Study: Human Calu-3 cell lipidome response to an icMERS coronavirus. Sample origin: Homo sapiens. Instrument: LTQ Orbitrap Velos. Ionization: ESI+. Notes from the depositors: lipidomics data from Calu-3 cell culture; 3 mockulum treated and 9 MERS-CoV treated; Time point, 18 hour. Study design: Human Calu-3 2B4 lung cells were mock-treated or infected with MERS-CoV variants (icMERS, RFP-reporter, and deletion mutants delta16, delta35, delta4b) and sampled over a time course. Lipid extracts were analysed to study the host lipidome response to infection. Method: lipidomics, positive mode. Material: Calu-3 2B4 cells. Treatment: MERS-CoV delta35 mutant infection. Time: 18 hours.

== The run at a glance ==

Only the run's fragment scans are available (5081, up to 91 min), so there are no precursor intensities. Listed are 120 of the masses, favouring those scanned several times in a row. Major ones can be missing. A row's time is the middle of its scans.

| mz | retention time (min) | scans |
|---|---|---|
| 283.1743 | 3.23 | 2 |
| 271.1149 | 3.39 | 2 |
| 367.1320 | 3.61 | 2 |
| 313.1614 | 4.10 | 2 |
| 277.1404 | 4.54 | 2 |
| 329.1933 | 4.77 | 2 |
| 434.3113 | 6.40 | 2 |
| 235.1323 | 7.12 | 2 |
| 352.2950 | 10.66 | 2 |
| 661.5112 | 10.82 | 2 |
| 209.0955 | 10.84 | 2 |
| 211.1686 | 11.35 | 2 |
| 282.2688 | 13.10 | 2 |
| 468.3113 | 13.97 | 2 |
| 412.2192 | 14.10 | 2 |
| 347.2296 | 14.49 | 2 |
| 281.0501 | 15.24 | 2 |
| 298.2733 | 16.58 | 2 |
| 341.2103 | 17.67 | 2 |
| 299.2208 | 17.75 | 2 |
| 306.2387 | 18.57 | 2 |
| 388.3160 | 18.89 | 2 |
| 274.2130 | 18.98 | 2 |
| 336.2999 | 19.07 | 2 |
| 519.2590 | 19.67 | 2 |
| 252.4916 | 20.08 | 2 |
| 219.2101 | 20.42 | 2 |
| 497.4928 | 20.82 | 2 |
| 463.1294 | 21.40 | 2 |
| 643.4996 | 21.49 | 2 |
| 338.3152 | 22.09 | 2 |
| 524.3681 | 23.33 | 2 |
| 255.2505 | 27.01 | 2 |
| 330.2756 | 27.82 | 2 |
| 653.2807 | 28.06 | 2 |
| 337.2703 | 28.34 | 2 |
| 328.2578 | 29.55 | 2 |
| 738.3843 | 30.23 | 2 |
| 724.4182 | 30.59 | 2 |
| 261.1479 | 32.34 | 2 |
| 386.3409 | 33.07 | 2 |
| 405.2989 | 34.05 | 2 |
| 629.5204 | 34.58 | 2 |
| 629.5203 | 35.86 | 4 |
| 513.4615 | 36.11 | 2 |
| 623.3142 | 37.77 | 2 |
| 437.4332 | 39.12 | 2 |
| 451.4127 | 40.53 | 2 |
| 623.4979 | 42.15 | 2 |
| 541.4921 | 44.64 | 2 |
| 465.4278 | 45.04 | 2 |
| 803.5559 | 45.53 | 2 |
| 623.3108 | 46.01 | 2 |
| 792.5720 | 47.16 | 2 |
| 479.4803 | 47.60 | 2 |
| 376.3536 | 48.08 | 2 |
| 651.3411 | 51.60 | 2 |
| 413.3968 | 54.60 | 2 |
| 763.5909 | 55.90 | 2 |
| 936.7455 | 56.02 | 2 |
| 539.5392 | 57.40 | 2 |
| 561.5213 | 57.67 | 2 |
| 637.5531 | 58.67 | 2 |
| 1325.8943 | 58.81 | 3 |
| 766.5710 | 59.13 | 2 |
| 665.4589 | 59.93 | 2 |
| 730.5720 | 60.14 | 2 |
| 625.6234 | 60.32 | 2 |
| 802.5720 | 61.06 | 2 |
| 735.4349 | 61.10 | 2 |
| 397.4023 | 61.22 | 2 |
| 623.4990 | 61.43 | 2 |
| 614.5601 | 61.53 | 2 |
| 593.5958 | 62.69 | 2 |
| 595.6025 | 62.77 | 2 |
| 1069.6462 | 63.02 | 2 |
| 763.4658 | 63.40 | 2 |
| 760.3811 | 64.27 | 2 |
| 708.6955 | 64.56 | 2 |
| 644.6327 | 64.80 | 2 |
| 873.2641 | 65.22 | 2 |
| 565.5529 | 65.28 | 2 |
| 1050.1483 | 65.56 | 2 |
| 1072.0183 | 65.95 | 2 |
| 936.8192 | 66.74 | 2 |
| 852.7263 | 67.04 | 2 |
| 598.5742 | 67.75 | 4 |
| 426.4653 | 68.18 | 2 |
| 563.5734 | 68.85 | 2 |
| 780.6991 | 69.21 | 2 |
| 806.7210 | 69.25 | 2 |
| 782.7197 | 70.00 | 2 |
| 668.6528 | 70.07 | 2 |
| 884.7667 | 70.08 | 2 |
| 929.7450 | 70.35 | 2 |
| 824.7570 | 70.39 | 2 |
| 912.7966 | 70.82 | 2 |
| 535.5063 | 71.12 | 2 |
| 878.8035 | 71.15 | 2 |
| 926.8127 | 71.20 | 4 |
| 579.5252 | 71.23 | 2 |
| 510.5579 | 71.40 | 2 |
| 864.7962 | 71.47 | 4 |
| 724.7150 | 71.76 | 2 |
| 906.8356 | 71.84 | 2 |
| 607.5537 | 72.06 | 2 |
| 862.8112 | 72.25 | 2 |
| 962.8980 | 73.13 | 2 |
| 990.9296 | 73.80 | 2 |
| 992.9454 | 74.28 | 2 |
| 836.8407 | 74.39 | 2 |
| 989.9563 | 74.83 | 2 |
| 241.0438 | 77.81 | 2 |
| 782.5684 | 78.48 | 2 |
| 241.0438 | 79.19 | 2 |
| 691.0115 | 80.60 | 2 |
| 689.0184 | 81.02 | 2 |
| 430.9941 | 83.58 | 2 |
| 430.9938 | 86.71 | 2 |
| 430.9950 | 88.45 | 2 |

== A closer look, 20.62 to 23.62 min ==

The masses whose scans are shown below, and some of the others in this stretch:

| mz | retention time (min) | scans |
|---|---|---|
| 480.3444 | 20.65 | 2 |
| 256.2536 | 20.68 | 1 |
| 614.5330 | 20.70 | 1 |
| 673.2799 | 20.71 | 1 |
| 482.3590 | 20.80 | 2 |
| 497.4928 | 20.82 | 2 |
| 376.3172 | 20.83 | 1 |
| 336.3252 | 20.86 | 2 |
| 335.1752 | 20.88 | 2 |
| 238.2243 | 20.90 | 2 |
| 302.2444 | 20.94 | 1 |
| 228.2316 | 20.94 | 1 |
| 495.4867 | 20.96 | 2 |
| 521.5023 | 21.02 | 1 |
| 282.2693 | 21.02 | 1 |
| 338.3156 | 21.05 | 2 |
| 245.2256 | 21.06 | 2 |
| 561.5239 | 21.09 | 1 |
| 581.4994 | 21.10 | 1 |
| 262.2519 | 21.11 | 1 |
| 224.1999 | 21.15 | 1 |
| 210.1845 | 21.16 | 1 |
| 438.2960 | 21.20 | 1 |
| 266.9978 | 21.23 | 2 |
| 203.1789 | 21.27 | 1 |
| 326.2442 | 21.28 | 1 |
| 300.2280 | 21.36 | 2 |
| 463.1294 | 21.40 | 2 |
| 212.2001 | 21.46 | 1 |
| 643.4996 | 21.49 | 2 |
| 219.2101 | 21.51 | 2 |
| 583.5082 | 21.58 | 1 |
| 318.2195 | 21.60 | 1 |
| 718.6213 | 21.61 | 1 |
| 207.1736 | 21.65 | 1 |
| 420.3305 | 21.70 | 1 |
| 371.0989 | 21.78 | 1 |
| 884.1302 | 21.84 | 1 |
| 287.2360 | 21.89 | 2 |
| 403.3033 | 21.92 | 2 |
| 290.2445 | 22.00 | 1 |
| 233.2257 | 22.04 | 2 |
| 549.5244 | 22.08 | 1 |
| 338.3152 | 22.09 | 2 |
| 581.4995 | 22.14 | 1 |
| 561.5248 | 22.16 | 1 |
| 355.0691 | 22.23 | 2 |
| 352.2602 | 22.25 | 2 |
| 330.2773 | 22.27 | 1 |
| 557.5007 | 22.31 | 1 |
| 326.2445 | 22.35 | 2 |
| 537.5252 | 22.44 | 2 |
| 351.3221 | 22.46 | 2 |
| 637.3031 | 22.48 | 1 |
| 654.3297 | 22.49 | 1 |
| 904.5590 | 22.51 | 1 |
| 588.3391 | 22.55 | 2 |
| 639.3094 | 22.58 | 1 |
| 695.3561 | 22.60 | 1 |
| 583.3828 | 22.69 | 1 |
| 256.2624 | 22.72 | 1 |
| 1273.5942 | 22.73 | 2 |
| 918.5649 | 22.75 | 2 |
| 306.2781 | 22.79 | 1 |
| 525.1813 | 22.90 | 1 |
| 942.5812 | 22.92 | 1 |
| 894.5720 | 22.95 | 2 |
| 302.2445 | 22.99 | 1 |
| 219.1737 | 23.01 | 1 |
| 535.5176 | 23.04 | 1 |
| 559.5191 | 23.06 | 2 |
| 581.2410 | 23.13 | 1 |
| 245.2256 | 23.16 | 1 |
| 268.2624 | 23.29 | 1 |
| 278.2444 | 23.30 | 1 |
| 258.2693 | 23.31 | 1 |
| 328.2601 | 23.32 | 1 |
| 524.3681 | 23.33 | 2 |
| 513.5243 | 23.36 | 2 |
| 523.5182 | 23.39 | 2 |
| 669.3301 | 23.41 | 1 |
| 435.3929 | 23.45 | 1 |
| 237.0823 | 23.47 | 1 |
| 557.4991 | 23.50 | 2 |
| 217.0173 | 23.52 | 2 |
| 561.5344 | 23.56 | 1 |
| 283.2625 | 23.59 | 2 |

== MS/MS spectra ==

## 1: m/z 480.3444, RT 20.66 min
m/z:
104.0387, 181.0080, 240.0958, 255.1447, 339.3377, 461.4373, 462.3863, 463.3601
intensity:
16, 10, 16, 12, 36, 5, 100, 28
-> Ion formula C24H51NO6P+; adduct and structure open. This scan alone may not settle the call.

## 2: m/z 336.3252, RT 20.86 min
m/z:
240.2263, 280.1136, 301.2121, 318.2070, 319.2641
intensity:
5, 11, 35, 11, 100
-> Ion formula C22H42NO+; adduct and structure open. This scan alone may not settle the call. Much of the strong signal is not assigned to this ion.

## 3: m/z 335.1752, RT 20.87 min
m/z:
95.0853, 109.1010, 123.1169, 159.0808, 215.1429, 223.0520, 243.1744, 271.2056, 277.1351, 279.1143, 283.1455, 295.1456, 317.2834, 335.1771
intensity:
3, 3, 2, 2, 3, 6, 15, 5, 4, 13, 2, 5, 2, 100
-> Precursor loses C4H8 to 279.1143. Small ions: 123.1169 C9H15+, 109.1010 C8H13+, 95.0853 C7H11+.

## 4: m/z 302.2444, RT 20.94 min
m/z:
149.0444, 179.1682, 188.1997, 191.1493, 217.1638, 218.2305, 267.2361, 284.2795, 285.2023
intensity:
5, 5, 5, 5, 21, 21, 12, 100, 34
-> Ion formula C18H33NNaO+; adduct and structure open. Another ion of the same compound would help confirm this. Much of the strong signal is not assigned to this ion.

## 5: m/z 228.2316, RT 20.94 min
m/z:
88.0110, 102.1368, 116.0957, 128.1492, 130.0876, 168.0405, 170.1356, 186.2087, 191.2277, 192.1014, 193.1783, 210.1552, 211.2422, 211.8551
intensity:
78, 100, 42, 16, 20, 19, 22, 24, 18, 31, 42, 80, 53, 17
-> No confident match or formula.

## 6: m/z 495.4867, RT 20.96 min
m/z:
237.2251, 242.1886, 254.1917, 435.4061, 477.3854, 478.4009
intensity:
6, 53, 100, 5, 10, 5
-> Tentative composition C31H63N2O2+. This scan alone may not settle the call.

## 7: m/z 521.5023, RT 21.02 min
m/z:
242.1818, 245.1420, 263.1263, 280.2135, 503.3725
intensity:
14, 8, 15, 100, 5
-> Formula candidates: C33H65N2O2+, score 0.14.

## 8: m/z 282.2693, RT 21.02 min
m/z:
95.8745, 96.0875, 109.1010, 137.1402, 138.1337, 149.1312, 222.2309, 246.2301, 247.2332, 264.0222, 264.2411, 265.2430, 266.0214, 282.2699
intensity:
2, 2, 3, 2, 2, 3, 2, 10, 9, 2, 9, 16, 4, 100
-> Precursor loses NH3 to 265.2430, H2O + NH3 to 247.2332.

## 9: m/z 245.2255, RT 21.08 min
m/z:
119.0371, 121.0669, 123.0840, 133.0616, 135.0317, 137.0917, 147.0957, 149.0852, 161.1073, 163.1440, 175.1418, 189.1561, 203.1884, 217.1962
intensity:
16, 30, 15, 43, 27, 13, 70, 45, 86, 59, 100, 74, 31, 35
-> Precursor loses C2H4 to 217.1962.

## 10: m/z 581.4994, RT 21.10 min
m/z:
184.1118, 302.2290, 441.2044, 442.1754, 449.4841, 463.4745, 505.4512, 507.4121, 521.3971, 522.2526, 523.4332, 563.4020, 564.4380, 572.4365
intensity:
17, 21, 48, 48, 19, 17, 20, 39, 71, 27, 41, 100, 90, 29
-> Tentative composition C36H66N2NaO2+. Another ion of the same compound would help confirm this. Much of the strong signal is not assigned to this ion.

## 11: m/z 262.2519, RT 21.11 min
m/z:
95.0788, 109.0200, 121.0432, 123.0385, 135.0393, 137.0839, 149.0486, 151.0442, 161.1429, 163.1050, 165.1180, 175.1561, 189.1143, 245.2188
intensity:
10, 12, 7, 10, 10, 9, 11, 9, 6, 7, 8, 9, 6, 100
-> Ion formula C18H32N+; adduct and structure open. This scan alone may not settle the call. Much of the strong signal is not assigned to this ion.

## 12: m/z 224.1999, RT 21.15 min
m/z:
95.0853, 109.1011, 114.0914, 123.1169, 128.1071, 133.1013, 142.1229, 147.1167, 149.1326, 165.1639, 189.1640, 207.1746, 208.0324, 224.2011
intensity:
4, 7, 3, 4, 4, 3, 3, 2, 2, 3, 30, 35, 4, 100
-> A weak lead: FA 14:2 amide, C14H25NO, [M+H]+.
Peaks: 224.2011 = C14H26NO+ (precursor); 207.1746 = C14H23O+ (NH3 lost); 189.1640 = C14H21+ (H2O + NH3 lost); 165.1639 = C12H21+ (C2H5NO lost); 149.1326 = C11H17+ (C3H9NO lost); 147.1167 = C11H15+; 142.1229 = C8H16NO+ (C6H10 lost); 128.1071 = C7H14NO+ (C7H12 lost); 123.1169 = C9H15+; 114.0914 = C6H12NO+; 109.1011 = C8H13+; 95.0853 = C7H11+

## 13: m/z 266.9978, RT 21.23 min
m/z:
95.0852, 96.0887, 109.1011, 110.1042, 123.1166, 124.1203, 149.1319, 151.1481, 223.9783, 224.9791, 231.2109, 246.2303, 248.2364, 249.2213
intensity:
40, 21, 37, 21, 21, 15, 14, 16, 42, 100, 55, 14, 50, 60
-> Not annotated.

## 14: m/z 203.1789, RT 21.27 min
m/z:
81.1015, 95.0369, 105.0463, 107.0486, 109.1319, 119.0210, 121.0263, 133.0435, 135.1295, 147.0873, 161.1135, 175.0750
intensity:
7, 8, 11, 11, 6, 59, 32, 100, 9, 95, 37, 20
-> Ion formula C15H23+; adduct and structure open. This scan alone may not settle the call. Much of the strong signal is not assigned to this ion.

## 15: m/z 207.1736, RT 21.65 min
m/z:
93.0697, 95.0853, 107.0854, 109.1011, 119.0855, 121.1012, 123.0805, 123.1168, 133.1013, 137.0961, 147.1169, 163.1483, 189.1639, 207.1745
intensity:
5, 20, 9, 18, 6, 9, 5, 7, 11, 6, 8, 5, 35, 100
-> Likely formula C14H22O ([M+H]+, ion C14H23O+).
Peaks: 207.1745 = C14H23O+ (precursor); 189.1639 = C14H21+ (H2O lost); 163.1483 = C12H19+ (C2H4O lost); 147.1169 = C11H15+ (C3H8O lost); 137.0961 = C9H13O+ (C5H10 lost); 133.1013 = C10H13+ (C4H10O lost); 123.1168 = C9H15+ (C5H8O lost); 123.0805 = C8H11O+ (C6H12 lost); 121.1012 = C9H13+ (C5H10O lost); 119.0855 = C9H11+ (C5H12O lost); 109.1011 = C8H13+ (C6H10O lost); 107.0854 = C8H11+; 95.0853 = C7H11+; 93.0697 = C7H9+

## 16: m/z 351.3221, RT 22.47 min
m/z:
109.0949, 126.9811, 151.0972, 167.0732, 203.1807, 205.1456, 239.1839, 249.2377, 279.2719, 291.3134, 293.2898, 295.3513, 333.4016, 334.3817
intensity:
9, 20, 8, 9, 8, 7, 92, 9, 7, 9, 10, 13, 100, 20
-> Tentative composition C19H39N6+. This scan alone may not settle the call. Much of the strong signal is not assigned to this ion.

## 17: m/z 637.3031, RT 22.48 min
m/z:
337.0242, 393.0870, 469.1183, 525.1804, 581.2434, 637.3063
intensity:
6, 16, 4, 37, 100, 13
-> Formula candidates: C29H49O15+, score 0.65; C33H51O8P2+, score 0.29. The first would be C29H48O15 as [M+H]+. Under C29H49O15+: assigned ions: 581.2434 C25H41O15+, 525.1804 C21H33O15+, 469.1183 C17H25O15+, 393.0870 C11H21O15+. Precursor loses C4H8 to 581.2434.

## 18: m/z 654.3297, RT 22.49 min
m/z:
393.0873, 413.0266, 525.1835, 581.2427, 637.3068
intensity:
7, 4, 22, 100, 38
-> Tentative composition C33H54NO8P2+.
Peaks: 637.3068 = C33H51O8P2+ (NH3 lost); 581.2427 = C29H43O8P2+ (C4H11N lost); 393.0873 = C15H23O8P2+
Candidates for C33H50O8P2 [M+NH4]+, with the chance of each: CC(C)(C)c1ccc(OP2(=O)OCC3(CO2)COP(=O)(Oc2ccc(C(C)(C)C)cc2C(C)(C)C)OC3)c(C(C)(C)C)c1: 0.33; other: 0.67

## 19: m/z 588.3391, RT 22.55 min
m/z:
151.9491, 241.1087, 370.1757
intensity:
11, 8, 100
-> [M+Na]+ of C33H47N3O5, probably CC(C)(C)c1cc(Cn2c(=O)[nH]c(=O)n(Cc3cc(C(C)(C)C)c(O)c(C(C)(C)C)c3)c2=O)cc(C(C)(C)C)c1O. Class: Benzene and substituted derivatives. This scan alone may not settle the call.
Peaks: 370.1757 = C20H24N3O4+
Candidates for C33H47N3O5 [M+Na]+, with the chance of each: CC(C)(C)c1cc(Cn2c(=O)[nH]c(=O)n(Cc3cc(C(C)(C)C)c(O)c(C(C)(C)C)c3)c2=O)cc(C(C)(C)C)c1O: 0.71; other: 0.29

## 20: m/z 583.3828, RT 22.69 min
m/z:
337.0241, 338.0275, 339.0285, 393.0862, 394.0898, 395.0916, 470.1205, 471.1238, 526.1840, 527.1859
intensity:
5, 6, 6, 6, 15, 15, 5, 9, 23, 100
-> Tentative composition C33H51N4O5+. Another ion of the same compound would help confirm this.

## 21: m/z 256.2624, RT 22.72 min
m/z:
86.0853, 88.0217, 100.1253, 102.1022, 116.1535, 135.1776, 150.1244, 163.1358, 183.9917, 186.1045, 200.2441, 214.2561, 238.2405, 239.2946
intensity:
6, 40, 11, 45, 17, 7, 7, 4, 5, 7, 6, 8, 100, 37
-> Tentative composition C16H34NO+. This scan alone may not settle the call. Much of the strong signal is not assigned to this ion.

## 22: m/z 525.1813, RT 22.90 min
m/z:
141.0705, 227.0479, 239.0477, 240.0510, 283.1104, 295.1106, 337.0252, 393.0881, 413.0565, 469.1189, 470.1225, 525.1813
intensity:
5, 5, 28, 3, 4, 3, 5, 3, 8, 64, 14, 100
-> Likely formula C25H34O8P2 ([M+H]+, ion C25H35O8P2+).
Peaks: 525.1813 = C25H35O8P2+ (precursor); 469.1189 = C21H27O8P2+ (C4H8 lost); 413.0565 = C17H19O8P2+; 337.0252 = C11H15O8P2+; 295.1106 = C15H20O4P+; 283.1104 = C14H20O4P+; 239.0477 = C11H12O4P+; 141.0705 = C11H9+
Candidates for C25H34O8P2 [M+H]+, with the chance of each: CC(C)(C)c1ccc(OP2(=O)OCC3(CO2)COP(=O)(Oc2ccc(C(C)(C)C)cc2)OC3)cc1 (in silico): 0.12; CC(C)(C)c1ccccc1OP1(=O)OCC2(CO1)COP(=O)(Oc1ccccc1C(C)(C)C)OC2 (in silico): 0.05; other: 0.83

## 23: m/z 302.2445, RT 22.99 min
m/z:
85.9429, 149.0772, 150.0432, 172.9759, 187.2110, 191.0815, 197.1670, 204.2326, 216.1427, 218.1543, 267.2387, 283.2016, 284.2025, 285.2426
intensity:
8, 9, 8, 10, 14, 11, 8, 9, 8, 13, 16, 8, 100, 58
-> Ion formula C18H33NNaO+; adduct and structure open. Another ion of the same compound would help confirm this.

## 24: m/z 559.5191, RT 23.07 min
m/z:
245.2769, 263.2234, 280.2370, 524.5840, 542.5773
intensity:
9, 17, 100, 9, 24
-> Tentative composition C36H67N2O2+. This scan alone may not settle the call.

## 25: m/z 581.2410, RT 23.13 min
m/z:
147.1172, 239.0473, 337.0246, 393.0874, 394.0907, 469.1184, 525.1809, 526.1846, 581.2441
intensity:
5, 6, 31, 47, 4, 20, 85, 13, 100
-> Precursor loses C4H8 to 525.1809. Small ions: 147.1172 C11H15+.

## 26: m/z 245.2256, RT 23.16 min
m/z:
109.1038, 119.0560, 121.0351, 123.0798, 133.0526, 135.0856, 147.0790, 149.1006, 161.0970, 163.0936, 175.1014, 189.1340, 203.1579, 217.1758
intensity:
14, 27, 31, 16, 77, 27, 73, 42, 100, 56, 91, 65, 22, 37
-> Ion formula C18H29+; adduct and structure open. This scan alone may not settle the call. Much of the strong signal is not assigned to this ion.

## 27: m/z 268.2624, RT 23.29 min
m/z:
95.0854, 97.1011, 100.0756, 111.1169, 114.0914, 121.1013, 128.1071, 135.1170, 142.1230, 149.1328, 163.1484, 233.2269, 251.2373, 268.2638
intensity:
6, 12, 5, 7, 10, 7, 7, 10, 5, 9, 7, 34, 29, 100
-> A weak lead: FA 17:1 amide, C17H33NO, [M+H]+.
Peaks: 268.2638 = C17H34NO+ (precursor); 251.2373 = C17H31O+ (NH3 lost); 233.2269 = C17H29+ (H2O + NH3 lost); 142.1230 = C8H16NO+; 135.1170 = C10H15+; 128.1071 = C7H14NO+; 121.1013 = C9H13+; 114.0914 = C6H12NO+; 111.1169 = C8H15+; 100.0756 = C5H10NO+; 97.1011 = C7H13+; 95.0854 = C7H11+

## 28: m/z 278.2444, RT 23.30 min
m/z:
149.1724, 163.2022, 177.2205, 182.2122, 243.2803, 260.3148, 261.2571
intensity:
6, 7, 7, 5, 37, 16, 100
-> Tentative composition C16H33NNaO+. Another ion of the same compound would help confirm this. Much of the strong signal is not assigned to this ion.

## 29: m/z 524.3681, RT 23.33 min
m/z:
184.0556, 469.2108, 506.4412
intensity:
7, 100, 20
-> Ion formula C26H55NO7P+; adduct and structure open. This scan alone may not settle the call. Much of the strong signal is not assigned to this ion.

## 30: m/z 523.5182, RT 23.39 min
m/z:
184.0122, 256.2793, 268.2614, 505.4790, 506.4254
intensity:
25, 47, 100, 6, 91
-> Tentative composition C33H67N2O2+. This scan alone may not settle the call. Much of the strong signal is not assigned to this ion.

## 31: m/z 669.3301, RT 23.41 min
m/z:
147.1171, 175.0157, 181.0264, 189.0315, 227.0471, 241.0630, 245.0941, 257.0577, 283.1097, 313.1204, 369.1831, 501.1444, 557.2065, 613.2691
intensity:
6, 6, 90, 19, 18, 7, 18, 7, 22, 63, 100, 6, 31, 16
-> Precursor loses C4H8 to 613.2691. Small ions: 147.1171 C11H15+.

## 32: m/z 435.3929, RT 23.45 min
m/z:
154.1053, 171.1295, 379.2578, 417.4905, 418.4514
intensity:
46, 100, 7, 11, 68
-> Ion formula C27H51N2O2+; adduct and structure open. This scan alone may not settle the call. Much of the strong signal is not assigned to this ion.

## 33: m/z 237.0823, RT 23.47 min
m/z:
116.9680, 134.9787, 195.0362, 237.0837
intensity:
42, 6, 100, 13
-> Likely inorganic or metal-containing ion.

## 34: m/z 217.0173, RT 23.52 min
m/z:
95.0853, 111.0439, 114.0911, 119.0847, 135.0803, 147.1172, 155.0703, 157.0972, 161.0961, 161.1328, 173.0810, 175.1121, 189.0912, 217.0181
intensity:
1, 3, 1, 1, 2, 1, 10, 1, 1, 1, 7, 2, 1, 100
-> Small ions: 111.0439 C6H7O2+.

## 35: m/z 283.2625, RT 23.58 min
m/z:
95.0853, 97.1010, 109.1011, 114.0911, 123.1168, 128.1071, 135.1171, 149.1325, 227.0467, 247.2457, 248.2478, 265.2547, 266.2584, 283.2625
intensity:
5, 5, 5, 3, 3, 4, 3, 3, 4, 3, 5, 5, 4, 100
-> Ion formula C18H35O2+; adduct and structure open.

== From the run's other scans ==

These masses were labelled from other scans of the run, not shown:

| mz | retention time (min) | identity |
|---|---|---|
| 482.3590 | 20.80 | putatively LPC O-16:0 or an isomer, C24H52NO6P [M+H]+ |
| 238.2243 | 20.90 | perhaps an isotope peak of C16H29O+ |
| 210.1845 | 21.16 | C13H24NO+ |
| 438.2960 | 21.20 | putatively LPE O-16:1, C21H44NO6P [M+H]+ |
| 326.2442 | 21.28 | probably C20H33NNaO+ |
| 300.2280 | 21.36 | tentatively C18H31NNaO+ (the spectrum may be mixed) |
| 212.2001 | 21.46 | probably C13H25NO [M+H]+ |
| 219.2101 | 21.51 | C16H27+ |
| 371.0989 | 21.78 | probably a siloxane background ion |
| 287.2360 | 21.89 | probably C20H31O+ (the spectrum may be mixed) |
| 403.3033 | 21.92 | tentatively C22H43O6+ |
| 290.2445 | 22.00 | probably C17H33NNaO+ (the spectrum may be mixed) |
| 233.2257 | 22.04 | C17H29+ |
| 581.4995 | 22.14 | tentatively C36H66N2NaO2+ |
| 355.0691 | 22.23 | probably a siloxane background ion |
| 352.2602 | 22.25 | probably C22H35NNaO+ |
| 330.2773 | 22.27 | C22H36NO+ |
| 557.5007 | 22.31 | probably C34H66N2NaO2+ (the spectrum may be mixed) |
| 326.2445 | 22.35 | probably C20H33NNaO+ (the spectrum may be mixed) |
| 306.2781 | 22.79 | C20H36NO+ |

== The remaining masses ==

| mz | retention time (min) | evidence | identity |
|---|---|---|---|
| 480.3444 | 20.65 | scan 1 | probably C24H51NO6P+ |
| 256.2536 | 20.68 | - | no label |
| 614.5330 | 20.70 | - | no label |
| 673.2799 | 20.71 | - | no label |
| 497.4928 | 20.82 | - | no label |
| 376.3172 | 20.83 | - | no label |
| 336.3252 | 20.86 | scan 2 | probably C22H42NO+ (the spectrum may be mixed) |
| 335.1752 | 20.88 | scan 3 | no label |
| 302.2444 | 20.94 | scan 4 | probably C18H33NNaO+ (the spectrum may be mixed) |
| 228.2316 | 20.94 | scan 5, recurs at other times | no label (perhaps background, or a peak's tail) |
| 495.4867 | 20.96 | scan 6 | tentatively C31H63N2O2+ |
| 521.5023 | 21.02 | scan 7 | no label |
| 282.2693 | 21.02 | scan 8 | no label |
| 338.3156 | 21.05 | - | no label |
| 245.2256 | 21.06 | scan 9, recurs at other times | no label (perhaps background, or a peak's tail) |
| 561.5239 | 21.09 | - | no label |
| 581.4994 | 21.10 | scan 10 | tentatively C36H66N2NaO2+ (the spectrum may be mixed) |
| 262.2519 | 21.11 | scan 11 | probably C18H32N+ (the spectrum may be mixed) |
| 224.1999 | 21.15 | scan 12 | tentatively FA 14:2 amide, C14H25NO [M+H]+ |
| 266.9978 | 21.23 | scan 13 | no label |
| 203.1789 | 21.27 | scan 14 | probably C15H23+ (the spectrum may be mixed) |
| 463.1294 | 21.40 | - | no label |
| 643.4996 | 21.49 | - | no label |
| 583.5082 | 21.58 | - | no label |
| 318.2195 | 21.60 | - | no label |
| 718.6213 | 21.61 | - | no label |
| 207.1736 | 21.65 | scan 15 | probably C14H22O [M+H]+ |
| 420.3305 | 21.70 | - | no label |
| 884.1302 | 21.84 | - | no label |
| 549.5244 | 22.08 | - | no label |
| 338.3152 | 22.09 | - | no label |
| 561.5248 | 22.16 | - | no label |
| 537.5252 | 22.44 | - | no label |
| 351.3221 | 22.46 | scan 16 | tentatively C19H39N6+ (the spectrum may be mixed) |
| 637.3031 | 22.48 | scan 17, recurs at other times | no label (perhaps background, or a peak's tail) |
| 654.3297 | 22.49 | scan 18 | tentatively C33H54NO8P2+ |
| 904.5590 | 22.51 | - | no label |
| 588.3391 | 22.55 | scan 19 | likely CC(C)(C)c1cc(Cn2c(=O)[nH]c(=O)n(Cc3cc(C(C)(C)C)c(O)c(C(C)(C)C)c3)c2=O)cc(C(C)(C)C)c1O, C33H47N3O5 [M+Na]+, usually a lab contaminant |
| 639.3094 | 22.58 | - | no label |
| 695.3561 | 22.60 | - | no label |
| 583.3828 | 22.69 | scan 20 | tentatively C33H51N4O5+ |
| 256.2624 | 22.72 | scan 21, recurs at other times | tentatively C16H34NO+ (the spectrum may be mixed) (perhaps background, or a peak's tail) |
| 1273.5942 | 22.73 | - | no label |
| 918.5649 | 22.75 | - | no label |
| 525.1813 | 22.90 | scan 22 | probably C25H34O8P2 [M+H]+ |
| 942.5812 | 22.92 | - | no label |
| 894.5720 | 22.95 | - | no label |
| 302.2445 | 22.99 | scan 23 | probably C18H33NNaO+ |
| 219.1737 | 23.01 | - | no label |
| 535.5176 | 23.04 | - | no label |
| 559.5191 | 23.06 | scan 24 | tentatively C36H67N2O2+ |
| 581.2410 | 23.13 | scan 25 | no label |
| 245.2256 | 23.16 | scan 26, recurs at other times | probably C18H29+ (the spectrum may be mixed) (perhaps background, or a peak's tail) |
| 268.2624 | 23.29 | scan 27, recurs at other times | tentatively FA 17:1 amide, C17H33NO [M+H]+, usually a lab contaminant (perhaps background, or a peak's tail) |
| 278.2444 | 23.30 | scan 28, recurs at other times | tentatively C16H33NNaO+ (the spectrum may be mixed) (perhaps background, or a peak's tail) |
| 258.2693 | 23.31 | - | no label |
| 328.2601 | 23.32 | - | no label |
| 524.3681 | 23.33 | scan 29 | probably C26H55NO7P+ (the spectrum may be mixed) |
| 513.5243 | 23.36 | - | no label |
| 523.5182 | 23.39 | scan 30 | tentatively C33H67N2O2+ (the spectrum may be mixed) |
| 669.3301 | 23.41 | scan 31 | no label |
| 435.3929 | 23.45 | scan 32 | probably C27H51N2O2+ (the spectrum may be mixed) |
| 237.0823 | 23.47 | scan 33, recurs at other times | probably an inorganic or metal-containing ion (perhaps background, or a peak's tail) |
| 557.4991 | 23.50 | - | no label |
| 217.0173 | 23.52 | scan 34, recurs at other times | no label (perhaps background, or a peak's tail) |
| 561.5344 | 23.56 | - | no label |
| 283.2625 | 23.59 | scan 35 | probably C18H35O2+ |